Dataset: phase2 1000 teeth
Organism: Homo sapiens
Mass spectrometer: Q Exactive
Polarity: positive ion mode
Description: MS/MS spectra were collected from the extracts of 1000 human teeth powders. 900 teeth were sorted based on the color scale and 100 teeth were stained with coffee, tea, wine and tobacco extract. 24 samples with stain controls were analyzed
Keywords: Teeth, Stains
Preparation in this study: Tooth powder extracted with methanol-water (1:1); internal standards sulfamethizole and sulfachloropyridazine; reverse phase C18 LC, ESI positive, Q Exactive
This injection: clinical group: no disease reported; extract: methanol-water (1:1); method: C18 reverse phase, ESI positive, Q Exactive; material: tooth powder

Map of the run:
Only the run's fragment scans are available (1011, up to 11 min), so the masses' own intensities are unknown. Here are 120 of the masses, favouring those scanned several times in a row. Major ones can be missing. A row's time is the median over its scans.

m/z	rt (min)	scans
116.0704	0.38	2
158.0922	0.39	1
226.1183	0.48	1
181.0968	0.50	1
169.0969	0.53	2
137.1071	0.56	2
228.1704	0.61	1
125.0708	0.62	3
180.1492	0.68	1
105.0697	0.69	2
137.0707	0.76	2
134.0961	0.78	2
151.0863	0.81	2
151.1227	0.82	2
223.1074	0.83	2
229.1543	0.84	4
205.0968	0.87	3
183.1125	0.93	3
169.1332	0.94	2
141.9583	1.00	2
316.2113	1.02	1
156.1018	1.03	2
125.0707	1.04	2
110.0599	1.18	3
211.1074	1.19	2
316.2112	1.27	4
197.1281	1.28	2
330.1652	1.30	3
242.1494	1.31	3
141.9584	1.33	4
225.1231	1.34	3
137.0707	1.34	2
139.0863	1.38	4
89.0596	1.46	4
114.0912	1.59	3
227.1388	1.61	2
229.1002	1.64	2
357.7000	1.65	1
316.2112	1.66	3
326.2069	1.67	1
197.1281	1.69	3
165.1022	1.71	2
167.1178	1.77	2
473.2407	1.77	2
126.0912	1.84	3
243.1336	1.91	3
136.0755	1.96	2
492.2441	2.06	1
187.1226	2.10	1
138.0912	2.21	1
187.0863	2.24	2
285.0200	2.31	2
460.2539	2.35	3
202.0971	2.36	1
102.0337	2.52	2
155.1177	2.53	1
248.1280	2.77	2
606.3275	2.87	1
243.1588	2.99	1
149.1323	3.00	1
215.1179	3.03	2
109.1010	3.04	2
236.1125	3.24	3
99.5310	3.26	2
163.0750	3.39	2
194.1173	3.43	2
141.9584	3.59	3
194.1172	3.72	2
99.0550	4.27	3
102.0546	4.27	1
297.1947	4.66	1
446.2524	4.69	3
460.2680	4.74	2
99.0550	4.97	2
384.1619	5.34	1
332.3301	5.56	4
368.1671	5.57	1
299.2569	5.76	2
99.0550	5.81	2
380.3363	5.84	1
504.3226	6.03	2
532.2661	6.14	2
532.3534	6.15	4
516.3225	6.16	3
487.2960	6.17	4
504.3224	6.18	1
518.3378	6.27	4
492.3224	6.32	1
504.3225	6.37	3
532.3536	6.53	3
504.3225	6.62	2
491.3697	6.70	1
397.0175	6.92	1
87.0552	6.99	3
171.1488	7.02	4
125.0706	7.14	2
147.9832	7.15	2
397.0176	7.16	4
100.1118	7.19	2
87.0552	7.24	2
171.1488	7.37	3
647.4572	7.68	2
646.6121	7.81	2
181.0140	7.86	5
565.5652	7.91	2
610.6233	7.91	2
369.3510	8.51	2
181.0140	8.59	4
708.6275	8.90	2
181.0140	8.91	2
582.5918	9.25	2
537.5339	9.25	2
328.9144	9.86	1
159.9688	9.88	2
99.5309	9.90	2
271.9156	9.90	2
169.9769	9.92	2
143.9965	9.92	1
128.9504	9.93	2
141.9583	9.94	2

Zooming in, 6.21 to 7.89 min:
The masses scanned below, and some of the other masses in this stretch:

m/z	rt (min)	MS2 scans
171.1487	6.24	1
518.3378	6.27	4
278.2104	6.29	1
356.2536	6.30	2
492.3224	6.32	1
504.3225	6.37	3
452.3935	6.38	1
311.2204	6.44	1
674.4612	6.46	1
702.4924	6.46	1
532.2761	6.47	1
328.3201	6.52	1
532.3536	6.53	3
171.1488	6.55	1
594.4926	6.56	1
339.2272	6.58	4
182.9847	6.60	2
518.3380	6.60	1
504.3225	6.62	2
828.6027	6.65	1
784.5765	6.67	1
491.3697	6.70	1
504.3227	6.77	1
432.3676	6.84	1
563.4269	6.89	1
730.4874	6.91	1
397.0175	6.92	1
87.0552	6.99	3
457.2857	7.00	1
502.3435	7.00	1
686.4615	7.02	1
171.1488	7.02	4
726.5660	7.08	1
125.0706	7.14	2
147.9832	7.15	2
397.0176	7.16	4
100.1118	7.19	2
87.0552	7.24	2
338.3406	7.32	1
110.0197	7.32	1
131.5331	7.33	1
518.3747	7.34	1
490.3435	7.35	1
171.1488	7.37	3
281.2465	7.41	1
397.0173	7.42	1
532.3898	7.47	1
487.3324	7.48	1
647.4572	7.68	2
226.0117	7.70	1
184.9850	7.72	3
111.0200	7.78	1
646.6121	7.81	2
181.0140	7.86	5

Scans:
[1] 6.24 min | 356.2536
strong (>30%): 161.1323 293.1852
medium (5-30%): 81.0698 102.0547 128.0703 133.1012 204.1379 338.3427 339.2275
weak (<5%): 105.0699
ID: Ion formula probably C18H34N3O4+. Estimated probability 0.85.
Annotated peaks: 339.2275: C18H31N2O4+ (NH3 lost); 293.1852: C16H25N2O3+; 161.1323: C12H17+; 133.1012: C10H13+; 128.0703: C6H10NO2+; 105.0699: C8H9+; 102.0547: C4H8NO2+; 81.0698: C6H9+

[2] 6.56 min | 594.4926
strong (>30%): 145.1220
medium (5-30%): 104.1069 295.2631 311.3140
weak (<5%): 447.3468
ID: Candidate ion formulas, none certain: C32H68NO8+ 0.77. Assuming C32H68NO8+: assigned product ions: 295.2631 C19H35O2+, 145.1220 C8H17O2+. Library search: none.

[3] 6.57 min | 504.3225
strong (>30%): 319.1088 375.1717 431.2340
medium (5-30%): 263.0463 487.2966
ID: [M+NH4]+ of C29H43O4P; best candidate, uncertain: CC(C)(C)c1cc2c(c(C(C)(C)C)c1)OP(=O)(O)Oc1c(cc(C(C)(C)C)cc1C(C)(C)C)C2. Estimated probability 0.63.
Chance of each structure for C29H43O4P [M+NH4]+: CC(C)(C)c1cc2c(c(C(C)(C)C)c1)OP(=O)(O)Oc1c(cc(C(C)(C)C)cc1C(C)(C)C)C2, p=63%; something else, p=37%
Annotated peaks: 487.2966: C29H44O4P+ (NH3 lost); 431.2340: C25H36O4P+ (C4H11N lost); 375.1717: C21H28O4P+; 319.1088: C17H20O4P+; 263.0463: C13H12O4P+

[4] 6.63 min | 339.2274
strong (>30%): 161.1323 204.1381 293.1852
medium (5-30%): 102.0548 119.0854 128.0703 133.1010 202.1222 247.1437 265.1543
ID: Ion C18H31N2O4+, likely [M+H]+ of C18H30N2O4; structure open. Estimated probability 0.72.
Annotated peaks: 293.1852: C16H25N2O3+ (C2H6O lost); 265.1543: C14H21N2O3+ (C4H10O lost); 204.1381: C13H18NO+; 161.1323: C12H17+; 133.1010: C10H13+; 128.0703: C6H10NO2+; 119.0854: C9H11+; 102.0548: C4H8NO2+

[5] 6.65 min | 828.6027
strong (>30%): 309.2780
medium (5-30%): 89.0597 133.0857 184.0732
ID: [M+NH4]+ of C42H82O14; a weak lead is CCCCCCCCC=CCCCCCCCC(=O)OCCOCCOCCOCCOCCOCCOCCOCCOCCOCCOCCOCCO or something close to it. Estimated probability 0.66.
Annotated peaks: 309.2780: C20H37O2+; 133.0857: C6H13O3+; 89.0597: C4H9O2+

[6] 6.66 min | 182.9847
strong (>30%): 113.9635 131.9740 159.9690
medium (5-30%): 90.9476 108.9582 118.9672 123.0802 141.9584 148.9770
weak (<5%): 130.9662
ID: Likely inorganic or metal-containing ion. Estimated probability 0.80.

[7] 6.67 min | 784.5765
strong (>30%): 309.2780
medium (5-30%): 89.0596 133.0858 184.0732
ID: Ion C40H82NO13+, likely [M+NH4]+ of C40H78O13; structure open. A better scan would help confirm this. Estimated probability 0.87.
Chance of each structure for C40H78O13 [M+NH4]+: CCCCCCCCC=CCCCCCCCC(=O)OCCOCCOCCOCCOCCOCCOCCOCCOCCOCCOCCO (in silico), p=16%; something else, p=84%
Annotated peaks: 309.2780: C20H37O2+; 133.0858: C6H13O3+; 89.0596: C4H9O2+

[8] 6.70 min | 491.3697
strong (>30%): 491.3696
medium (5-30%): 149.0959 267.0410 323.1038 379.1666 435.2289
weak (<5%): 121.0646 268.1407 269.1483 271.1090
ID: Ion formula probably C28H52NaO5+. A better scan would help confirm this.

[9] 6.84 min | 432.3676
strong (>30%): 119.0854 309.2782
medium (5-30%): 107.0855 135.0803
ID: Ion C24H50NO5+, likely [M+NH4]+ of C24H46O5; structure open. Much of the strong signal is not assigned to this ion.

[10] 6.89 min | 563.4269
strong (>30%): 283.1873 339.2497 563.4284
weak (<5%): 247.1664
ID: Ion formula probably C32H60NaO6+. Estimated probability 0.67.
Annotated peaks: 563.4284: C32H60NaO6+ (precursor); 339.2497: C18H36NaO4+; 283.1873: C14H28NaO4+; 247.1664: C14H24NaO2+

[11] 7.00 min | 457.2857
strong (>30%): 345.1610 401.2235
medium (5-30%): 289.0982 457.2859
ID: Ion C28H42O3P+, likely [M+H]+ of C28H41O3P; structure open. Estimated probability 0.71.
Chance of each structure for C28H41O3P [M+H]+: CC(C)(C)c1cc(C(C)(C)C)c2op(O)oc3c(C(C)(C)C)cc(C(C)(C)C)cc3c2c1, p=27%; something else, p=73%
Annotated peaks: 457.2859: C28H42O3P+ (precursor); 401.2235: C24H34O3P+ (C4H8 lost); 345.1610: C20H26O3P+; 289.0982: C16H18O3P+

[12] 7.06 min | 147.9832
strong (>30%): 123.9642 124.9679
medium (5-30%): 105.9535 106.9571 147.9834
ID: Likely inorganic or metal-containing ion. Estimated probability 0.80.

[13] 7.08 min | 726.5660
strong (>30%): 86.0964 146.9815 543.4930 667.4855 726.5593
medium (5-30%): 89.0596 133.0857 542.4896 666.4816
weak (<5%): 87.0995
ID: By mass alone: 89.0596 C4H9O2+, 86.0964 C5H12N+. Possible markers: 89.0596 (polyethylene glycol unit). Formula: undetermined. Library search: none.

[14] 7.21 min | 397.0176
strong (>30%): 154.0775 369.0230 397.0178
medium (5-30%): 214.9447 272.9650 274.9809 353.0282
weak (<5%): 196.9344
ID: Neutral losses: CO to 369.0230, CO2 to 353.0282. Candidate ion formulas, none certain: C16H15BrFN2O4+ 0.09. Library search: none.

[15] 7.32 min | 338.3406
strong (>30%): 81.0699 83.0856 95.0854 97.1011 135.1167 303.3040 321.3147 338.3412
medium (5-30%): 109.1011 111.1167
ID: Ion C22H44NO+, likely [M+H]+ of C22H43NO; structure open. Estimated probability 0.98. Class: Fatty Acyls.
Annotated peaks: 338.3412: C22H44NO+ (precursor); 321.3147: C22H41O+ (NH3 lost); 303.3040: C22H39+ (H2O + NH3 lost); 135.1167: C10H15+; 111.1167: C8H15+; 109.1011: C8H13+; 97.1011: C7H13+; 95.0854: C7H11+; 83.0856: C6H11+; 81.0699: C6H9+

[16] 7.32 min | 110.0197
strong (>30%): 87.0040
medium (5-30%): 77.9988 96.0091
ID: Likely inorganic or metal-containing ion. A better scan would help confirm this. Estimated probability 0.90.

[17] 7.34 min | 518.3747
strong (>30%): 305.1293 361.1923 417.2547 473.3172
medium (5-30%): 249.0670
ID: Neutral losses: C2H7N to 473.3172. Candidate ion formulas, none certain: C31H53NO3P+ 0.22. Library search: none.

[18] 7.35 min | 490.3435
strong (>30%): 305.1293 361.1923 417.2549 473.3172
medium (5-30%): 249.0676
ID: Ion formula probably C29H49NO3P+. Estimated probability 0.78.
Annotated peaks: 473.3172: C29H46O3P+ (NH3 lost); 417.2549: C25H38O3P+ (C4H11N lost); 361.1923: C21H30O3P+; 305.1293: C17H22O3P+; 249.0676: C13H14O3P+

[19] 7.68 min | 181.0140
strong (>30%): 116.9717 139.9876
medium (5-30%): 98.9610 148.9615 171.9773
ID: Likely inorganic or metal-containing ion. Estimated probability 0.80.

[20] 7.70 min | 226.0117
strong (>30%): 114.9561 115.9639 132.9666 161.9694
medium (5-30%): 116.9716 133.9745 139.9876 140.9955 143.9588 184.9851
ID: Likely inorganic or metal-containing ion. Estimated probability 0.80.

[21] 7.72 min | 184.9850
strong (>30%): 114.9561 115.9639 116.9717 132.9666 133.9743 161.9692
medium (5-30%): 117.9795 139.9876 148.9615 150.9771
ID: Likely inorganic or metal-containing ion. Estimated probability 0.80.

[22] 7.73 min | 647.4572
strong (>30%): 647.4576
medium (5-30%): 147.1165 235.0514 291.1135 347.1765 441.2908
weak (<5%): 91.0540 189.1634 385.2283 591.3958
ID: [M+H]+ of C42H63O3P; best candidate, uncertain: Irgafos 168, CC(C)(C)c1ccc(OP(Oc2ccc(C(C)(C)C)cc2C(C)(C)C)Oc2ccc(C(C)(C)C)cc2C(C)(C)C)c(C(C)(C)C)c1. Estimated probability 0.62.
Chance of each structure for C42H63O3P [M+H]+: Irgafos 168, CC(C)(C)c1ccc(OP(Oc2ccc(C(C)(C)C)cc2C(C)(C)C)Oc2ccc(C(C)(C)C)cc2C(C)(C)C)c(C(C)(C)C)c1, p=62%; tris(3,5-ditert-butylphenyl) phosphite, CC(C)(C)c1cc(OP(Oc2cc(C(C)(C)C)cc(C(C)(C)C)c2)Oc2cc(C(C)(C)C)cc(C(C)(C)C)c2)cc(C(C)(C)C)c1, p=4%; something else, p=34%
Annotated peaks: 647.4576: C42H64O3P+ (precursor); 591.3958: C38H56O3P+ (C4H8 lost); 347.1765: C20H28O3P+; 291.1135: C16H20O3P+; 235.0514: C12H12O3P+; 189.1634: C14H21+; 147.1165: C11H15+; 91.0540: C7H7+

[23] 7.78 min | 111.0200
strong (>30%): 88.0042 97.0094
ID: Ion formula probably C2H8O3P+. A better scan would help confirm this. Much of the strong signal is not assigned to this ion.

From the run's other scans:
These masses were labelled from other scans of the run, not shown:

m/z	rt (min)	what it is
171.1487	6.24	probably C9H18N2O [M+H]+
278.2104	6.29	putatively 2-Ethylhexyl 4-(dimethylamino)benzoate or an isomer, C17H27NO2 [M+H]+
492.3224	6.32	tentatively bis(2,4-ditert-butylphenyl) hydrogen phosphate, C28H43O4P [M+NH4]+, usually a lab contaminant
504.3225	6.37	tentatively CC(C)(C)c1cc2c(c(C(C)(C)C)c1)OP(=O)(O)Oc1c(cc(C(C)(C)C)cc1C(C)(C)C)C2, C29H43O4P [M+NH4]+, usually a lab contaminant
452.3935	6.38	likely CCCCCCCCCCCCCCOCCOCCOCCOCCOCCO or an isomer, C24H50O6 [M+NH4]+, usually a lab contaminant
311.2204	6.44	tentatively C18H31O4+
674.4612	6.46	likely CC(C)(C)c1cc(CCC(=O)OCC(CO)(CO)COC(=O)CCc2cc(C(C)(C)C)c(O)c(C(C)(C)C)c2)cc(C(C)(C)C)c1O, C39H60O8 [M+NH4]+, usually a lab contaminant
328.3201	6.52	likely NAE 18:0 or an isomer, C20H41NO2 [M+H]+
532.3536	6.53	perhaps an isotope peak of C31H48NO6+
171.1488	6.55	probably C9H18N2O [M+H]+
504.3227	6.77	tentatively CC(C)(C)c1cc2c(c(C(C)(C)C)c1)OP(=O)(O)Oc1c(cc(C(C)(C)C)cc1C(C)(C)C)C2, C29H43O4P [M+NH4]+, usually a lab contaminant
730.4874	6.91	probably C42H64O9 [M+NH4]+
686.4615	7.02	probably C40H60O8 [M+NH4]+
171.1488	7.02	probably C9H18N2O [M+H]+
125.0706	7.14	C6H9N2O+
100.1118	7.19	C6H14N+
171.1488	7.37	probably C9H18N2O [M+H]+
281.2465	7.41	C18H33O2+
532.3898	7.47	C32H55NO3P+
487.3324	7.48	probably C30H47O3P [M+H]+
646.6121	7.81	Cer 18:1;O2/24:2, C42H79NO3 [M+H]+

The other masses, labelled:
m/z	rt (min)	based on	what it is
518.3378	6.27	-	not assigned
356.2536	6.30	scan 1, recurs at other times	tentatively C18H34N3O4+ (perhaps background, or a peak's tail)
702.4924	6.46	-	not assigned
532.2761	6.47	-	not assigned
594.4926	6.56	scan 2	not assigned
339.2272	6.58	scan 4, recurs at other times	probably C18H30N2O4 [M+H]+ (perhaps background, or a peak's tail)
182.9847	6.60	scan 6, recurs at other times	probably an inorganic or metal-containing ion (perhaps background, or a peak's tail)
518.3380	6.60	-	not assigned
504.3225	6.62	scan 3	tentatively CC(C)(C)c1cc2c(c(C(C)(C)C)c1)OP(=O)(O)Oc1c(cc(C(C)(C)C)cc1C(C)(C)C)C2, C29H43O4P [M+NH4]+, usually a lab contaminant
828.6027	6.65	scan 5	tentatively CCCCCCCCC=CCCCCCCCC(=O)OCCOCCOCCOCCOCCOCCOCCOCCOCCOCCOCCOCCO or an isomer, C42H82O14 [M+NH4]+, usually a lab contaminant
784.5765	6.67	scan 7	probably C40H78O13 [M+NH4]+
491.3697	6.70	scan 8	tentatively C28H52NaO5+
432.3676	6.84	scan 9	probably C24H46O5 [M+NH4]+ (the spectrum may be mixed)
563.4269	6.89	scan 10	tentatively C32H60NaO6+
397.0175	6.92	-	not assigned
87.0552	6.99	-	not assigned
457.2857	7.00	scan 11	probably C28H41O3P [M+H]+
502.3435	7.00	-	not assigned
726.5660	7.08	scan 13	not assigned
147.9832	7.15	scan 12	probably an inorganic or metal-containing ion
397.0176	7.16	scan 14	not assigned
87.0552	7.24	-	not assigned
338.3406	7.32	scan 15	probably C22H43NO [M+H]+
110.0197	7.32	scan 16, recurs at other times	probably an inorganic or metal-containing ion (perhaps background, or a peak's tail)
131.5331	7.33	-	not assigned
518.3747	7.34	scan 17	not assigned
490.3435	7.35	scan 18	tentatively C29H49NO3P+
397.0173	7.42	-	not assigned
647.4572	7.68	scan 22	tentatively Irgafos 168, C42H63O3P [M+H]+, usually a lab contaminant
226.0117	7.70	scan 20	probably an inorganic or metal-containing ion
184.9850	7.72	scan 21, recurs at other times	probably an inorganic or metal-containing ion (perhaps background, or a peak's tail)
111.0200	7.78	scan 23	tentatively C2H8O3P+ (the spectrum may be mixed)
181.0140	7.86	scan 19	probably an inorganic or metal-containing ion